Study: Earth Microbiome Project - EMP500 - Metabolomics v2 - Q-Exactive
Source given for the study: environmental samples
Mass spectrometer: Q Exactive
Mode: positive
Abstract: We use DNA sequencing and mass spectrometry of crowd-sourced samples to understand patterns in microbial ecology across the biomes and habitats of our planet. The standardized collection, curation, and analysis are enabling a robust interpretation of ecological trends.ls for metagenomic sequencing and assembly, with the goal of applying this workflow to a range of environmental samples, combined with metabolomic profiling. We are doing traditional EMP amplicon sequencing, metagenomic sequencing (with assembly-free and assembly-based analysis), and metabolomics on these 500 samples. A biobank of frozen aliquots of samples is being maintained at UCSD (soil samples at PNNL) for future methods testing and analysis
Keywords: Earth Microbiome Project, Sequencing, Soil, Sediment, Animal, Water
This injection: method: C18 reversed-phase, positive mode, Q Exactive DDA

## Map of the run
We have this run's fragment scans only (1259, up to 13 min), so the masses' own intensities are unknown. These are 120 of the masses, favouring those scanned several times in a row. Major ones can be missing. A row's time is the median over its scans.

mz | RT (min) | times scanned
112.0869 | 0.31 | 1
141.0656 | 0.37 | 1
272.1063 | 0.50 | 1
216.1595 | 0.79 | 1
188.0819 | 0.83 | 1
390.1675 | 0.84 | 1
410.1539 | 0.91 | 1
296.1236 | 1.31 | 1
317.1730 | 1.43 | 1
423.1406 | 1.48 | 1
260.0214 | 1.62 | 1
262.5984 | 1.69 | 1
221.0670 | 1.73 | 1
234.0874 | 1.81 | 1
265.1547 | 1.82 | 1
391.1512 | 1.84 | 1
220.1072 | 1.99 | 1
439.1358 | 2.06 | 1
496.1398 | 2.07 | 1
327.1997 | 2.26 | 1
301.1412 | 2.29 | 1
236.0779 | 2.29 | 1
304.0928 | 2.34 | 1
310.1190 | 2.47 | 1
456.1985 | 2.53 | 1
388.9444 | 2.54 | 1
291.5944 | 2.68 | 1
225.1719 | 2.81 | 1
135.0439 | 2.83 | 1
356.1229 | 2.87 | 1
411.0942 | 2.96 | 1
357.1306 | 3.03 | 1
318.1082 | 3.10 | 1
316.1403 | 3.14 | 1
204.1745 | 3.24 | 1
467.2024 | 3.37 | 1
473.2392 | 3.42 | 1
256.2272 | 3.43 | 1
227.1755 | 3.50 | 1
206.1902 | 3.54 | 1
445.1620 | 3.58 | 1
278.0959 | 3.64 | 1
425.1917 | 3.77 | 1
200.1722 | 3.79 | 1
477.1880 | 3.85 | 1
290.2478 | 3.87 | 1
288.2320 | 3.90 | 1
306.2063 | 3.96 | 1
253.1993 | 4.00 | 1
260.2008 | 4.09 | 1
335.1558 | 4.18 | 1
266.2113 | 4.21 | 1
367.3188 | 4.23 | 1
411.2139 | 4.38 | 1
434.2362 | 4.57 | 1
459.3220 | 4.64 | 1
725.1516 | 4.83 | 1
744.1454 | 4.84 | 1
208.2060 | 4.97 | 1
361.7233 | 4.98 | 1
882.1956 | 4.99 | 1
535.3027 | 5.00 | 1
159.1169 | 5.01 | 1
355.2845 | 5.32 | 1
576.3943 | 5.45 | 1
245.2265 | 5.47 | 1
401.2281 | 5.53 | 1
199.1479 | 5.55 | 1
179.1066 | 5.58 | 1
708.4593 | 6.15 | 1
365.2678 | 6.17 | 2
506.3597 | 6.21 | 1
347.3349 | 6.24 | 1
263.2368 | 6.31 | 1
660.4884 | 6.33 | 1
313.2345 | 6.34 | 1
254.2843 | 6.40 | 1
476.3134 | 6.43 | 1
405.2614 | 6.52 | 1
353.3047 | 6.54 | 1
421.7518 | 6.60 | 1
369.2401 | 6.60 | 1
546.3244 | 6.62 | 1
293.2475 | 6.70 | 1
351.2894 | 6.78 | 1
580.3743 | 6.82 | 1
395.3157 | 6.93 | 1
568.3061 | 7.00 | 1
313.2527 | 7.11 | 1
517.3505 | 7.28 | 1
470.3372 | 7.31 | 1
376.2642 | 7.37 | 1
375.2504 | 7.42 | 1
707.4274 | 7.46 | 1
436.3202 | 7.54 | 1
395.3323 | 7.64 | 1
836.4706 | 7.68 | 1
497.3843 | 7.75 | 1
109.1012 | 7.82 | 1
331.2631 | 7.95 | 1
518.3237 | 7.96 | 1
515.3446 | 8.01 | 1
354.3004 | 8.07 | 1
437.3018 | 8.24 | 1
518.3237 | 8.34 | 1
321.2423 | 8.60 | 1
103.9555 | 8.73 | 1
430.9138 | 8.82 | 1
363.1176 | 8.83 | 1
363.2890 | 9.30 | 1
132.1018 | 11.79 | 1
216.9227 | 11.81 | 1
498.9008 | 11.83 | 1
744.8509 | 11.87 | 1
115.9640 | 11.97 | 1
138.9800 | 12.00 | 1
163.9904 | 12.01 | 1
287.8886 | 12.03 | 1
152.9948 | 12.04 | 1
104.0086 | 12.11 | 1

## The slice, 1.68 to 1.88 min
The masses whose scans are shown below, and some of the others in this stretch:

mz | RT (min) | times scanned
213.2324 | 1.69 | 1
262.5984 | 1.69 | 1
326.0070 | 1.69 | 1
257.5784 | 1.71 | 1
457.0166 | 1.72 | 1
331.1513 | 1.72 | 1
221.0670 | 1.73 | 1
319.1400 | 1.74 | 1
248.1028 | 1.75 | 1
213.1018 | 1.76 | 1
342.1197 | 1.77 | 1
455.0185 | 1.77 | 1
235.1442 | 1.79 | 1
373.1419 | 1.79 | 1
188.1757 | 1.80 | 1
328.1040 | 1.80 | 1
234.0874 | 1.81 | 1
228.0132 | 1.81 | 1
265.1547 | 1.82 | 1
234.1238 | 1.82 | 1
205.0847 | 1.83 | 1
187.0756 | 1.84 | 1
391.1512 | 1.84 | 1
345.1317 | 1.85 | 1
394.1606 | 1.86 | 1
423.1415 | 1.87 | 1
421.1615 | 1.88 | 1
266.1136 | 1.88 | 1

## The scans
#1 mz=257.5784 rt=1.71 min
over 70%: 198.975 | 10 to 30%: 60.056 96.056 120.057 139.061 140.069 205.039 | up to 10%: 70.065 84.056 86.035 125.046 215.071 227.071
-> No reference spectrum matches. No formula scored well.

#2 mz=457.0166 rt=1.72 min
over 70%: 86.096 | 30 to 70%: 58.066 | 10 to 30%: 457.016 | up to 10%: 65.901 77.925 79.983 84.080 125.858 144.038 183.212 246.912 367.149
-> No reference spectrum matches. Candidate ion formulas, none certain: C11H15N4O12P2+, score 0.16. By mass alone: 86.096 C5H12N+, 58.066 C3H8N+. Possible markers: 86.096 (leucine or isoleucine immonium).

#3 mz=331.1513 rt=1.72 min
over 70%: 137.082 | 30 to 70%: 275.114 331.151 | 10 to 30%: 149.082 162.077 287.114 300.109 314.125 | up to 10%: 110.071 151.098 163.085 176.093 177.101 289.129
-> Ion formula probably C15H19N6O3+. Estimated probability 0.76.
Peak assignments: m/z 331.151 C15H19N6O3+ (precursor); m/z 314.125 C15H16N5O3+ loss of NH3; m/z 300.109 C14H14N5O3+ loss of CH5N; m/z 287.114 C14H15N4O3+ loss of CH4N2; m/z 275.114 C13H15N4O3+ loss of C2H4N2; m/z 162.077 C7H8N5+ loss of C8H11NO3; m/z 149.082 C7H9N4+ loss of C8H10N2O3; m/z 137.082 C6H9N4+ loss of C9H10N2O3; m/z 110.071 C5H8N3+

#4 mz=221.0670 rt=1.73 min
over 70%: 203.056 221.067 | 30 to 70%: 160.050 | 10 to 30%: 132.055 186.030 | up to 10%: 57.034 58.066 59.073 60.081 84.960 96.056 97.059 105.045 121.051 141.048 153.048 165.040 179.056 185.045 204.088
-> C9H8N4O3, seen as [M+H]+. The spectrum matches 6-propionylpteridine-2,4(1H,3H)-dione, CCC(=O)c1cnc2[nH]c(=O)[nH]c(=O)c2n1 (MSI level 2). Stereochemistry is not determined.
Peak assignments: m/z 221.067 C9H9N4O3+ (precursor); m/z 203.056 C9H7N4O2+ loss of H2O; m/z 185.045 C9H5N4O+ loss of 2 H2O; m/z 179.056 C7H7N4O2+ loss of C2H2O; m/z 165.040 C6H5N4O2+ (piece *c1cnc2[nH]c(=O)[nH]c(=O)c2n1); m/z 160.050 C8H6N3O+ loss of CH3NO2; m/z 132.055 C7H6N3+ loss of C2H3NO3; m/z 105.045 C6H5N2+ loss of C3H4N2O3; m/z 96.056 C4H6N3+ loss of C5H3NO3; m/z 57.034 C3H5O+ loss of C6H4N4O2

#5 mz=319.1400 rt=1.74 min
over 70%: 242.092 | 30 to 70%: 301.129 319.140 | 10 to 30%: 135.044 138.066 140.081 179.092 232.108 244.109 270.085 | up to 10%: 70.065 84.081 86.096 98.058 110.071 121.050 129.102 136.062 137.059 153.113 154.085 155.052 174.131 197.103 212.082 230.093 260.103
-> Ion C15H19N4O4+, likely [M+H]+ of C15H18N4O4; structure open. Estimated probability 0.81.
Peak assignments: m/z 319.140 C15H19N4O4+ (precursor); m/z 301.129 C15H17N4O3+ loss of H2O; m/z 260.103 C13H14N3O3+ loss of C2H5NO; m/z 244.109 C13H14N3O2+ loss of C2H5NO2; m/z 242.092 C13H12N3O2+ loss of C2H7NO2; m/z 232.108 C12H14N3O2+ loss of C3H5NO2; m/z 212.082 C12H10N3O+ loss of C3H9NO3; m/z 197.103 C8H13N4O2+ loss of C7H6O2; m/z 179.092 C8H11N4O+ loss of C7H8O3; m/z 140.081 C6H10N3O+ loss of C9H9NO3; m/z 138.066 C6H8N3O+ loss of C9H11NO3; m/z 137.059 C8H9O2+ loss of C7H10N4O2; m/z 135.044 C8H7O2+ loss of C7H12N4O2; m/z 129.102 C6H13N2O+ loss of C9H6N2O3; m/z 110.071 C5H8N3+; m/z 86.096 C5H12N+

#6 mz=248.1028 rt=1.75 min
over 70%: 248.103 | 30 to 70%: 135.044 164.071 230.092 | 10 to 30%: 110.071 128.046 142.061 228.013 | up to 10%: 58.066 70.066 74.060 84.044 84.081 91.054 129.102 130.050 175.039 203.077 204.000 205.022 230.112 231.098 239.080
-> The ion is C12H14N3O3+. Estimated probability 0.99.
Peak assignments: m/z 248.103 C12H14N3O3+ (precursor); m/z 230.092 C12H12N3O2+ loss of H2O; m/z 175.039 C10H7O3+ loss of C2H7N3; m/z 164.071 C9H10NO2+ loss of C3H4N2O; m/z 142.061 C5H8N3O2+ loss of C7H6O; m/z 135.044 C8H7O2+ loss of C4H7N3O; m/z 128.046 C4H6N3O2+ loss of C8H8O; m/z 110.071 C5H8N3+ loss of C7H6O3; m/z 91.054 C7H7+ loss of C5H7N3O3; m/z 84.081 C5H10N+ loss of C7H4N2O3; m/z 84.044 C4H6NO+ loss of C8H8N2O2; m/z 74.060 C3H8NO+ loss of C9H6N2O2; m/z 70.066 C4H8N+ loss of C8H6N2O3; m/z 58.066 C3H8N+ loss of C9H6N2O3

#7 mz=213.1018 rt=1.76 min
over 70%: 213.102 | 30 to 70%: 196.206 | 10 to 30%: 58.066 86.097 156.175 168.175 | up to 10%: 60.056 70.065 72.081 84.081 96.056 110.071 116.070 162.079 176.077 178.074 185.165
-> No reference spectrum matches. No formula scored well. By mass alone: 86.097 C5H12N+, 72.081 C4H10N+, 70.065 C4H8N+, 58.066 C3H8N+. Possible markers: 86.097 (leucine or isoleucine immonium), 70.065 (proline immonium).

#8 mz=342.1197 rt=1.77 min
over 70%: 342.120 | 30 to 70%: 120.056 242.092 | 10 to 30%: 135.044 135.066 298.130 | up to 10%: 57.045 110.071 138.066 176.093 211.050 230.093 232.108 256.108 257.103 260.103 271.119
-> [M+H]+ of C16H15N5O4; best candidate, uncertain: CNC1=NC(=Nc2nc(Cc3ccc4c(c3)OCO4)cn2C)C(=O)O1. Estimated probability 0.54.
Peak assignments: m/z 342.120 C16H16N5O4+ (precursor); m/z 298.130 C15H16N5O2+ loss of CO2; m/z 260.103 C13H14N3O3+ loss of C3H2N2O; m/z 257.103 C13H13N4O2+ loss of C3H3NO2; m/z 256.108 C14H14N3O2+ loss of C2H2N2O2; m/z 242.092 C13H12N3O2+ loss of C3H4N2O2; m/z 232.108 C12H14N3O2+ loss of C4H2N2O2; m/z 230.093 C12H12N3O2+ loss of C4H4N2O2; m/z 176.093 C8H10N5+ loss of C8H6O4; m/z 135.066 C6H7N4+; m/z 135.044 C8H7O2+; m/z 120.056 C6H6N3+; m/z 57.045 C2H5N2+
Chance of each structure for C16H15N5O4 [M+H]+: CNC1=NC(=Nc2nc(Cc3ccc4c(c3)OCO4)cn2C)C(=O)O1, p=0.54; clathridine A, CN1C(=O)N=C(Nc2nc(Cc3ccc4c(c3)OCO4)cn2C)C1=O, p=0.11; not listed, p=0.35

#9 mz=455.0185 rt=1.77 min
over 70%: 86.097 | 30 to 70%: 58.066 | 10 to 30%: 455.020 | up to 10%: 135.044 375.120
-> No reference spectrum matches. Candidate ion formulas, none certain: C12H17N4O9P2S+, score 0.10. By mass alone: 86.097 C5H12N+, 58.066 C3H8N+. Possible markers: 86.097 (leucine or isoleucine immonium).

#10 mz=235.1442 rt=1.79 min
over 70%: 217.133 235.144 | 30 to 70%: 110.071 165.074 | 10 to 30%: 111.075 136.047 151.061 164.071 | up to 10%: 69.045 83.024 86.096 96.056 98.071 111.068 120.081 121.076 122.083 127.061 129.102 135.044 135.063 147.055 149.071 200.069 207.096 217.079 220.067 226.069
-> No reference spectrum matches. No formula scored well. Neutral losses: H2O to 217.133. By mass alone: 121.076 C7H9N2+.

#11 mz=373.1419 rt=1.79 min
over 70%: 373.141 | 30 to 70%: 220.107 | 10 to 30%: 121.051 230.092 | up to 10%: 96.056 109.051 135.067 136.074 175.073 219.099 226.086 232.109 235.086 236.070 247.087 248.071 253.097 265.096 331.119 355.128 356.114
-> Ion formula probably C20H17N6O2+. This ion alone may not settle the call. Estimated probability 0.75.
Peak assignments: m/z 373.141 C20H17N6O2+ (precursor); m/z 356.114 C20H14N5O2+ loss of NH3; m/z 331.119 C19H15N4O2+ loss of CH2N2; m/z 265.096 C16H13N2O2+ loss of C4H4N4; m/z 253.097 C15H13N2O2+ loss of C5H4N4; m/z 236.070 C15H10NO2+ loss of C5H7N5; m/z 230.092 C12H12N3O2+ loss of C8H5N3; m/z 219.099 C9H11N6O+ loss of C11H6O; m/z 136.074 C6H8N4+•; m/z 121.051 C5H5N4+; m/z 96.056 C4H6N3+

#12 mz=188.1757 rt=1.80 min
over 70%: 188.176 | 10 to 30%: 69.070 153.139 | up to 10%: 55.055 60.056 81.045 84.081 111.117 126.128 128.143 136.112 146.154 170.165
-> Ion C9H22N3O+, likely [M+H]+ of C9H21N3O; structure open. Estimated probability 0.99.
Peak assignments: m/z 188.176 C9H22N3O+ (precursor); m/z 170.165 C9H20N3+ loss of H2O; m/z 153.139 C9H17N2+ loss of H2O + NH3; m/z 146.154 C8H20NO+ loss of CH2N2; m/z 128.143 C8H18N+ loss of CH4N2O; m/z 111.117 C8H15+ loss of CH7N3O; m/z 69.070 C5H9+ loss of C4H13N3O

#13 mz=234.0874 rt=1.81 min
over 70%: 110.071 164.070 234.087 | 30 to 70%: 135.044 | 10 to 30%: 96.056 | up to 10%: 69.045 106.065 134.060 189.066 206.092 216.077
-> Ion C11H12N3O3+, likely [M+H]+ of C11H11N3O3; structure open. Estimated probability 0.90.
Peak assignments: m/z 234.087 C11H12N3O3+ (precursor); m/z 206.092 C10H12N3O2+ loss of CO; m/z 164.070 C9H10NO2+ loss of C2H2N2O; m/z 135.044 C8H7O2+ loss of C3H5N3O; m/z 134.060 C8H8NO+ loss of C3H4N2O2; m/z 110.071 C5H8N3+ loss of C6H4O3; m/z 96.056 C4H6N3+ loss of C7H6O3

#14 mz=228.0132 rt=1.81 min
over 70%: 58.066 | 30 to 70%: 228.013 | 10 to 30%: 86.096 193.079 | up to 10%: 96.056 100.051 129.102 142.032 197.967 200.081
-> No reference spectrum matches. No formula scored well.

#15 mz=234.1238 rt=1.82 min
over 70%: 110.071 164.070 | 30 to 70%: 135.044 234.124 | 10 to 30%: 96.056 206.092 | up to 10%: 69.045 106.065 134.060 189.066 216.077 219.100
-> The ion is C12H16N3O2+. Estimated probability 0.91.
Peak assignments: m/z 234.124 C12H16N3O2+ (precursor); m/z 206.092 C10H12N3O2+ loss of C2H4; m/z 164.070 C9H10NO2+ loss of C3H6N2; m/z 135.044 C8H7O2+ loss of C4H9N3; m/z 134.060 C8H8NO+ loss of C4H8N2O; m/z 110.071 C5H8N3+ loss of C7H8O2; m/z 96.056 C4H6N3+ loss of C8H10O2
Chance of each structure for C12H15N3O2 [M+H]+: 4-[(2-amino-1-methylimidazol-4-yl)methyl]-2-methoxyphenol, COc1cc(Cc2cn(C)c(N)n2)ccc1O, p=0.18; not listed, p=0.82

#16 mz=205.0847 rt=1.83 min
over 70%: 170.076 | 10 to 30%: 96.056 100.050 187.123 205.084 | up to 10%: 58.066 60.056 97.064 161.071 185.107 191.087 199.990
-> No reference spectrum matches. No formula scored well. By mass alone: 100.050 C3H6N3O+, 96.056 C4H6N3+.

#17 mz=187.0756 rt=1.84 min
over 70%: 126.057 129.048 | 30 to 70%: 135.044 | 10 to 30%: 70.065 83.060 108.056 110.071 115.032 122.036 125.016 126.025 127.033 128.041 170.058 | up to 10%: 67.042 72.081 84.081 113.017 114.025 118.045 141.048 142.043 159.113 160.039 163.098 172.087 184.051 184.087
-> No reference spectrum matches. No formula scored well. By mass alone: 110.071 C5H8N3+, 108.056 C5H6N3+, 84.081 C5H10N+, 83.060 C4H7N2+, 72.081 C4H10N+, 70.065 C4H8N+. Possible markers: 110.071 (histidine immonium).

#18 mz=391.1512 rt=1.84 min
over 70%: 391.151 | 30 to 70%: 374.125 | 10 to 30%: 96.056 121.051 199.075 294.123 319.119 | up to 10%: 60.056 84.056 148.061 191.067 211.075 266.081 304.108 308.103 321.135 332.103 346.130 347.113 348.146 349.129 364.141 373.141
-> Ion C20H19N6O3+, likely [M+H]+ of C20H18N6O3; structure open. Estimated probability 0.94.
Peak assignments: m/z 391.151 C20H19N6O3+ (precursor); m/z 374.125 C20H16N5O3+ loss of NH3; m/z 373.141 C20H17N6O2+ loss of H2O; m/z 349.129 C19H17N4O3+ loss of CH2N2; m/z 346.130 C19H16N5O2+ loss of CH3NO; m/z 321.135 C18H17N4O2+ loss of C2H2N2O; m/z 319.119 C18H15N4O2+ loss of C2H4N2O; m/z 304.108 C18H14N3O2+ loss of C2H5N3O; m/z 294.123 C17H16N3O2+ loss of C3H3N3O; m/z 211.075 C14H11O2+ loss of C6H8N6O; m/z 199.075 C13H11O2+ loss of C7H8N6O; m/z 121.051 C5H5N4+; m/z 96.056 C4H6N3+; m/z 84.056 C3H6N3+

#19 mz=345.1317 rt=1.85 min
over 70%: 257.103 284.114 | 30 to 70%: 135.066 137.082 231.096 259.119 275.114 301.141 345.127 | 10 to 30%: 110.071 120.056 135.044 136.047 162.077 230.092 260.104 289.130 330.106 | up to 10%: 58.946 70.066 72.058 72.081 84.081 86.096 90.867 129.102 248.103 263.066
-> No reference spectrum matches. No formula scored well. Neutral losses: CO2 to 301.141. By mass alone: 162.077 C7H8N5+, 137.082 C6H9N4+, 135.066 C6H7N4+, 129.102 C6H13N2O+, 120.056 C6H6N3+, 110.071 C5H8N3+, 86.096 C5H12N+, 84.081 C5H10N+, 72.081 C4H10N+, 70.066 C4H8N+. Possible markers: 110.071 (histidine immonium).

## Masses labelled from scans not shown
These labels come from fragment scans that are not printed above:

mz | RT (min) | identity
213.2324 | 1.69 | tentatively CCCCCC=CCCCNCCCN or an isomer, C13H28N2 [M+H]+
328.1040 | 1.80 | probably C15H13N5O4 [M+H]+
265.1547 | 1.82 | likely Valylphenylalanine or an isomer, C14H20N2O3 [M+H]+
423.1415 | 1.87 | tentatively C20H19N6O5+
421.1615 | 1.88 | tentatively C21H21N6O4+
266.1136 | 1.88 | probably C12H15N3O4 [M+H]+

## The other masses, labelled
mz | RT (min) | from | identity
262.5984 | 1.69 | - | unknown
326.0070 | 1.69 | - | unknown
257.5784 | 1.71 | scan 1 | unknown
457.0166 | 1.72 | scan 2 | unknown
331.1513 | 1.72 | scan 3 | tentatively C15H19N6O3+
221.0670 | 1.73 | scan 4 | putatively 6-propionylpteridine-2,4(1H,3H)-dione, C9H8N4O3 [M+H]+
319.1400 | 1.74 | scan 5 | probably C15H18N4O4 [M+H]+
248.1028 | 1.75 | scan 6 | C12H14N3O3+
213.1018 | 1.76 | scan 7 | unknown
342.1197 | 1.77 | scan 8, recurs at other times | tentatively CNC1=NC(=Nc2nc(Cc3ccc4c(c3)OCO4)cn2C)C(=O)O1, C16H15N5O4 [M+H]+ (perhaps background, or a peak's tail)
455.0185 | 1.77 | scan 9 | unknown
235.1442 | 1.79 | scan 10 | unknown
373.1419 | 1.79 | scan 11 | tentatively C20H17N6O2+
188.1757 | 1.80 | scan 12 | probably C9H21N3O [M+H]+
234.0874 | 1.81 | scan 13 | probably C11H11N3O3 [M+H]+
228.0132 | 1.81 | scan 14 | unknown
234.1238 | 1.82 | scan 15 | C12H16N3O2+
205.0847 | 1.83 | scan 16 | unknown
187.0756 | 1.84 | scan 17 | unknown
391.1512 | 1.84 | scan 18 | probably C20H18N6O3 [M+H]+
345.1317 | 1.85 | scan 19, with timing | probably [M+NH4]+ of the molecule that gives 328.1040 (C15H13N5O4)
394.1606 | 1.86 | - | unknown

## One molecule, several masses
- At 1.80 min, 2 masses probably come from one molecule, C15H13N5O4: 328.1040 [M+H]+ and 345.1317 [M+NH4]+.